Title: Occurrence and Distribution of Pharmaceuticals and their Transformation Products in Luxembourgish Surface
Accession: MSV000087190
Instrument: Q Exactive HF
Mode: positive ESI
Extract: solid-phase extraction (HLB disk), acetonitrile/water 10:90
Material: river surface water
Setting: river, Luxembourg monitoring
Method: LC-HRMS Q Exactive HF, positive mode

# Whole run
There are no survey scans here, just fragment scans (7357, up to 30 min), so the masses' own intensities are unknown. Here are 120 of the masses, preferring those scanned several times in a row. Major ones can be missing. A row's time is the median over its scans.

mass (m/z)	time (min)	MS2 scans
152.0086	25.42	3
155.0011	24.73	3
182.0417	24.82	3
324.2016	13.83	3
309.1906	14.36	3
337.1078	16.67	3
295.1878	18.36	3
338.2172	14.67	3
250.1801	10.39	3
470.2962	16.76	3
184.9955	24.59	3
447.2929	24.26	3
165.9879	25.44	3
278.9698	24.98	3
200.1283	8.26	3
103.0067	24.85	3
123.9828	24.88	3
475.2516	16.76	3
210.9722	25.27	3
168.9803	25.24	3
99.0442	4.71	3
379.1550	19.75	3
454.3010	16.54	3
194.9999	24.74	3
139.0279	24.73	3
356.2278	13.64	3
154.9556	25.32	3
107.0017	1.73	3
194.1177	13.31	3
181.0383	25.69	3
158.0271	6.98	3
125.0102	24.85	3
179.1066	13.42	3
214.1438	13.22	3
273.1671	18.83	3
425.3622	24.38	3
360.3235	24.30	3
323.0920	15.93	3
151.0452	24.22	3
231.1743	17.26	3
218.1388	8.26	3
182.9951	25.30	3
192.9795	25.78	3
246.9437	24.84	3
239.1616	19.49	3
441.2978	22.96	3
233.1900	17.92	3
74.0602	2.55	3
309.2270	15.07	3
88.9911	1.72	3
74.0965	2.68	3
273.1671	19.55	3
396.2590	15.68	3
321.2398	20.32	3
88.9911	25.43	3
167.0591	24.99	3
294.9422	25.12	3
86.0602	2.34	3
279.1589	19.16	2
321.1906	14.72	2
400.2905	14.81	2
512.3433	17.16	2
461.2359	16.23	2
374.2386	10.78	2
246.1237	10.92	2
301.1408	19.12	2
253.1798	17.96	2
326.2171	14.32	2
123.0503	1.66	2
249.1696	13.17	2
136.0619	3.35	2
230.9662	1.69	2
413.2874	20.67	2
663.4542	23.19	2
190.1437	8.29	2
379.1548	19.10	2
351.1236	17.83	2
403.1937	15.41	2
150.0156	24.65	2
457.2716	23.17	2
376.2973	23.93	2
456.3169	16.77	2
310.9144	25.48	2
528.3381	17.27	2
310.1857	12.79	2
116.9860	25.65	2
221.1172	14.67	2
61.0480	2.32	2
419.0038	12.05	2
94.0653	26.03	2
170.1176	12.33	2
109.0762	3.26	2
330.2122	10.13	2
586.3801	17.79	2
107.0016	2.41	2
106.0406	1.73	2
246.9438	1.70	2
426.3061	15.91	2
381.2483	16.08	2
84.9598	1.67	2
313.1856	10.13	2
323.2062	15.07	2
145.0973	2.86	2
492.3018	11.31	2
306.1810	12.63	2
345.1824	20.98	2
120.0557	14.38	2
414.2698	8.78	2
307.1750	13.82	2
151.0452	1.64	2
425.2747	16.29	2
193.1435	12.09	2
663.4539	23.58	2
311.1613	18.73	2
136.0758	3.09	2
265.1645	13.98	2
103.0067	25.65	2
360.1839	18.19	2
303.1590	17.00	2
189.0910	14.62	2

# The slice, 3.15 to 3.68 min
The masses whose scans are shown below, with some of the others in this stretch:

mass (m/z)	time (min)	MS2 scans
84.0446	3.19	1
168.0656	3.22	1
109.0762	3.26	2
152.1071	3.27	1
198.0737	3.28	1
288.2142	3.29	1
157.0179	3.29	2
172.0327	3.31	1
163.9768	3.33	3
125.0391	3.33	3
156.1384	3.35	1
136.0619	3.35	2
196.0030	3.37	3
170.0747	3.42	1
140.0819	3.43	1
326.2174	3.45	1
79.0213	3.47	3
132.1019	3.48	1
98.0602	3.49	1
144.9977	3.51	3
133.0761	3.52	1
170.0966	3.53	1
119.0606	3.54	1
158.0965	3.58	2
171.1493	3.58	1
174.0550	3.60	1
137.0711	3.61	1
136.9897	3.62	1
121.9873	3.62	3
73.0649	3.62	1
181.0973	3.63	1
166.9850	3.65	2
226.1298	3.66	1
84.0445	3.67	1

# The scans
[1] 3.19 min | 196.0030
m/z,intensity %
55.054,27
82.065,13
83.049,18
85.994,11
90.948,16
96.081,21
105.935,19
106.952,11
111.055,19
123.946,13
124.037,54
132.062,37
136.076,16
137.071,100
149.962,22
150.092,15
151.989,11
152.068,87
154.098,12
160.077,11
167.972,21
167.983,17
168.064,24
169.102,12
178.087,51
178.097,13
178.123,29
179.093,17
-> Reads as iron adduct ion (FeC4H12O5+). A better scan would help confirm this. Estimated probability 0.95.

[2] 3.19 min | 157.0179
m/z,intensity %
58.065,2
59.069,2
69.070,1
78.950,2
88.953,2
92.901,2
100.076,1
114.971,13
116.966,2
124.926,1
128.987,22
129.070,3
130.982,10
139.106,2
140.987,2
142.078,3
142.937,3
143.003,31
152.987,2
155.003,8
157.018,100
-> Precursor loses C2H4 to 128.987, C3H6 to 114.971. Formula: undetermined. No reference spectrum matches.

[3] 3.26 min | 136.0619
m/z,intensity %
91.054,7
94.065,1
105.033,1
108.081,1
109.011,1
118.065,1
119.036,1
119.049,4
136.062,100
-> Ion formula C5H6N5+; adduct and structure open.

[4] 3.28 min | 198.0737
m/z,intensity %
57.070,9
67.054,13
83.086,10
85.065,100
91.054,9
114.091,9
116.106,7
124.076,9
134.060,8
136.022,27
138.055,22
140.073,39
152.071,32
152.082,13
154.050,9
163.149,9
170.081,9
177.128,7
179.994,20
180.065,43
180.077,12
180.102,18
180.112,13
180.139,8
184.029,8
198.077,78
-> Ion formula probably C7H13NNaO4+.

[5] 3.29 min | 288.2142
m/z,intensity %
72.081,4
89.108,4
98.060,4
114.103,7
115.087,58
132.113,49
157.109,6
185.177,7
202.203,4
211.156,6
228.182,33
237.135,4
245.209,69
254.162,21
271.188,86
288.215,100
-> C11H26N7O2+; most likely C11H25N7O2 as [M+H]+. No structure assigned. Estimated probability 0.80. Likely class: Carboxylic acids and derivatives.
Assigned peaks: 72.081 C4H10N+ | 89.108 C4H13N2+ | 98.060 C5H8NO+ | 114.103 C5H12N3+ | 115.087 C5H11N2O+ | 132.113 C5H14N3O+ | 157.109 C6H13N4O+ | 185.177 C9H21N4+ | 202.203 C9H24N5+ (loss of C2H2N2O2) | 211.156 C10H19N4O+ (loss of CH7N3O) | 228.182 C10H22N5O+ (loss of CH4N2O) | 245.209 C10H25N6O+ (loss of HNCO) | 271.188 C11H23N6O2+ (loss of NH3) | 288.215 C11H26N7O2+ (precursor)

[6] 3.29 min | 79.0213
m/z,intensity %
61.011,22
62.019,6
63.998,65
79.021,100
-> C2H6OS, seen as [M+H]+; assigned to Dimethyl sulfoxide, C[S+](C)[O-]. Estimated probability 0.90.
Candidates for C2H6OS [M+H]+, with the chance of each: Dimethyl sulfoxide, C[S+](C)[O-] (90%) | other (10%)
Assigned peaks: 61.011 C2H5S+ (loss of H2O) | 79.021 C2H7OS+ (precursor)

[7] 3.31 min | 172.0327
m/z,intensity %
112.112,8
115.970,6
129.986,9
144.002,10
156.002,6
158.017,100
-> Likely metal adduct ion. Estimated probability 0.56.

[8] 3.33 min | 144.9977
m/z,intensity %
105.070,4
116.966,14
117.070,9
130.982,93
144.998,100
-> Likely inorganic or metal-containing ion. Estimated probability 0.80.

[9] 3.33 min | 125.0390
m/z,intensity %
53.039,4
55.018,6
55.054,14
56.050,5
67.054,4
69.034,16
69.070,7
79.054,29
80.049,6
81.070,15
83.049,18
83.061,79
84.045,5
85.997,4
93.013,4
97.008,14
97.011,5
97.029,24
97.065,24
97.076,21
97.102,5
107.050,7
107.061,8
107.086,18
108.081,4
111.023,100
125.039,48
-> Precursor loses C2H4 to 97.008. Formula: undetermined. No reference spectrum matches.

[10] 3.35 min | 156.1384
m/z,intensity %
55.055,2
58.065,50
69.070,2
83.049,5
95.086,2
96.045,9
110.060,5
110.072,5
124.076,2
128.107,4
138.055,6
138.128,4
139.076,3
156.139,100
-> C9H18NO+; most likely C9H17NO as [M+H]+. No structure assigned. Estimated probability 0.74.
Candidates for C9H17NO [M+H]+, with the chance of each: Triacetonamine, CC1(C)CC(=O)CC(C)(C)N1 (33%) | other (67%)
Assigned peaks: 55.055 C4H7+ | 58.065 C3H8N+ (loss of C6H10O) | 69.070 C5H9+ (loss of C4H9NO) | 83.049 C5H7O+ (loss of C4H11N) | 95.086 C7H11+ (loss of C2H7NO) | 128.107 C7H14NO+ (loss of C2H4) | 138.128 C9H16N+ (loss of H2O) | 156.139 C9H18NO+ (precursor)

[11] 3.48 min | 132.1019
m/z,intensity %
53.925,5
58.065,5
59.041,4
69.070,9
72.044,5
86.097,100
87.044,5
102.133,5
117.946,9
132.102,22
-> Tentatively Isoleucine, CCC(C)C(N)C(=O)O or a related isomer (C6H13NO2, [M+H]+). Estimated probability 0.52. Likely class: Carboxylic acids and derivatives.
Assigned peaks: 58.065 C3H8N+ (loss of C3H6O2) | 69.070 C5H9+ (loss of CH5NO2) | 72.044 C3H6NO+ (loss of C3H8O) | 86.097 C5H12N+ (loss of CH2O2) | 87.044 C4H7O2+ (loss of C2H7N) | 132.102 C6H14NO2+ (precursor)

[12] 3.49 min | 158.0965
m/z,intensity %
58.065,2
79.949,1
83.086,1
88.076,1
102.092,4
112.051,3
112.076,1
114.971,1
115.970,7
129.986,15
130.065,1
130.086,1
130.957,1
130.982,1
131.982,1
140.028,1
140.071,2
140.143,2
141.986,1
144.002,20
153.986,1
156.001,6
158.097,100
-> Ion formula probably C11H12N+. The call may need more than this one scan.

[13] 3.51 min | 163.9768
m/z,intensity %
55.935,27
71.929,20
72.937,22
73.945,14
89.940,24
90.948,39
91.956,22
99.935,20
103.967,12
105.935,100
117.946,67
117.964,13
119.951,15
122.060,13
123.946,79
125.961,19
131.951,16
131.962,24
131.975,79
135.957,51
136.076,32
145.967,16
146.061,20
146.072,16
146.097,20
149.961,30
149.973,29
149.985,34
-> Likely inorganic or metal-containing ion. Estimated probability 0.80.

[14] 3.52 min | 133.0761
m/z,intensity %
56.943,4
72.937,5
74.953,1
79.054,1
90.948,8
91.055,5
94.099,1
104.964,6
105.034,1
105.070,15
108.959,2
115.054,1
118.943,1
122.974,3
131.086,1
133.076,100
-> Ion formula C8H9N2+; adduct and structure open.

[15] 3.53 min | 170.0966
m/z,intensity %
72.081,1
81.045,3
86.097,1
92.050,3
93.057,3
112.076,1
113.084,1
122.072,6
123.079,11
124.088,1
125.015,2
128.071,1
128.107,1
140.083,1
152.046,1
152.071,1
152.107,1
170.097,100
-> Ion formula probably C12H12N+.

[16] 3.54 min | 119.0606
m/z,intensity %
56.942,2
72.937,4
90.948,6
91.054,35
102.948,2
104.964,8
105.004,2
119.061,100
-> C7H7N2+; most likely C7H6N2 as [M+H]+. No structure assigned.

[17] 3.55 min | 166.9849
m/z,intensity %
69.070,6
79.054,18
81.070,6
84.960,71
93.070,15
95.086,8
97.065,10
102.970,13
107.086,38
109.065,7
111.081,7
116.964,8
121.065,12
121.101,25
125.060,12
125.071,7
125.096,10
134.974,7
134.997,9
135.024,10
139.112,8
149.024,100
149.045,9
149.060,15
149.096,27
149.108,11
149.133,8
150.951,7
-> Formula: undetermined. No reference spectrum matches.

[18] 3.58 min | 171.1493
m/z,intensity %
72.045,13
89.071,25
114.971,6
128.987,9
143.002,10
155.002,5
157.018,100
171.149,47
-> Ion formula probably C9H19N2O+. Much of the strong signal is not assigned to this ion.

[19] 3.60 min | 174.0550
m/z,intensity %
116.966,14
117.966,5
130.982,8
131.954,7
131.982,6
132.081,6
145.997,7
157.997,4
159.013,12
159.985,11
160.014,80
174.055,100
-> Ion formula probably C10H8NO2+. The call may need more than this one scan.

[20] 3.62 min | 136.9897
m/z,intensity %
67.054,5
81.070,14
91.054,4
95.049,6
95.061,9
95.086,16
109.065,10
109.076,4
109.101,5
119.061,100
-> Formula: undetermined. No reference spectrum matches.

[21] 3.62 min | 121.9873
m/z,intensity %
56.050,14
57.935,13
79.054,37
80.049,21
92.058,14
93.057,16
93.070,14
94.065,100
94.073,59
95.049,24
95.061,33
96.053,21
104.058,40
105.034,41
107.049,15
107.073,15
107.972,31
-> Formula: undetermined. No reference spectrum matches.

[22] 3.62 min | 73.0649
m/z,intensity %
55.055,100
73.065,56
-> C4H9O+; most likely C4H8O as [M+H]+. No structure assigned. Estimated probability 0.95. Likely class: Organooxygen compounds.
Candidates for C4H8O [M+H]+, with the chance of each: Butanone, CCC(C)=O (47%) | 2-methylpropanal, CC(C)C=O (11%) | other (42%)
Assigned peaks: 55.055 C4H7+ (loss of H2O) | 73.065 C4H9O+ (precursor)

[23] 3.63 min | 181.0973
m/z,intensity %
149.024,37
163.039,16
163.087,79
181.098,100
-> Ion formula probably C9H13N2O2+. Estimated probability 0.81.
Assigned peaks: 163.087 C9H11N2O+ (loss of H2O) | 181.098 C9H13N2O2+ (precursor)

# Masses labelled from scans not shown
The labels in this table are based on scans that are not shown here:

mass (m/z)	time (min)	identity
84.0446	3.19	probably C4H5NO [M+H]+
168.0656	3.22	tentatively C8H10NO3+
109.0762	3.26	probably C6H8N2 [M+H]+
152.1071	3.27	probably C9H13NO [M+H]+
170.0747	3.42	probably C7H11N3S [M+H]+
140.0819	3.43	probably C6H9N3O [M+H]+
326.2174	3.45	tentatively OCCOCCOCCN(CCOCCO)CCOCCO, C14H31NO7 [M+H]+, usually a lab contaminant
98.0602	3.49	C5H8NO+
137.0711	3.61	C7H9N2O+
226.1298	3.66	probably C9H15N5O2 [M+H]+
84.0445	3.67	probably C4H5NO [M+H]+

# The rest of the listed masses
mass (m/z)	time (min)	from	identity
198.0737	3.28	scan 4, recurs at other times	tentatively C7H13NNaO4+ (perhaps background, or a peak's tail)
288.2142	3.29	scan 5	probably C11H25N7O2 [M+H]+
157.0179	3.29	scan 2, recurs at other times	unassigned (perhaps background, or a peak's tail)
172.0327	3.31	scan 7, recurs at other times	probably a metal adduct ion (perhaps background, or a peak's tail)
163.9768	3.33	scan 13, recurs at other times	probably an inorganic or metal-containing ion (perhaps background, or a peak's tail)
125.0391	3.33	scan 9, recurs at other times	unassigned (perhaps background, or a peak's tail)
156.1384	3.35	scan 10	probably C9H17NO [M+H]+
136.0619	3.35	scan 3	probably C5H6N5+
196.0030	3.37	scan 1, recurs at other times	probably an iron adduct ion (perhaps background, or a peak's tail)
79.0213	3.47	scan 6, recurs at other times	Dimethyl sulfoxide, C2H6OS [M+H]+, usually a lab contaminant (perhaps background, or a peak's tail)
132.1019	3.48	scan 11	tentatively Isoleucine or an isomer, C6H13NO2 [M+H]+
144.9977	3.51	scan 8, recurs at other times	probably an inorganic or metal-containing ion (perhaps background, or a peak's tail)
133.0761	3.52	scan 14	probably C8H9N2+
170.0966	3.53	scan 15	tentatively C12H12N+
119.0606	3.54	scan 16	probably C7H6N2 [M+H]+
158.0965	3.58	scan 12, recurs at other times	tentatively C11H12N+ (perhaps background, or a peak's tail)
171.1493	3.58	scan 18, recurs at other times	tentatively C9H19N2O+ (the spectrum may be mixed) (perhaps background, or a peak's tail)
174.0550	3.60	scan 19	tentatively C10H8NO2+
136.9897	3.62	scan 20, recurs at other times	unassigned (perhaps background, or a peak's tail)
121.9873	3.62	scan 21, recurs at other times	unassigned (perhaps background, or a peak's tail)
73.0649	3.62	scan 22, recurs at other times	probably C4H8O [M+H]+ (perhaps background, or a peak's tail)
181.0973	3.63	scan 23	tentatively C9H13N2O2+
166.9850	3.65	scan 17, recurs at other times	unassigned (perhaps background, or a peak's tail)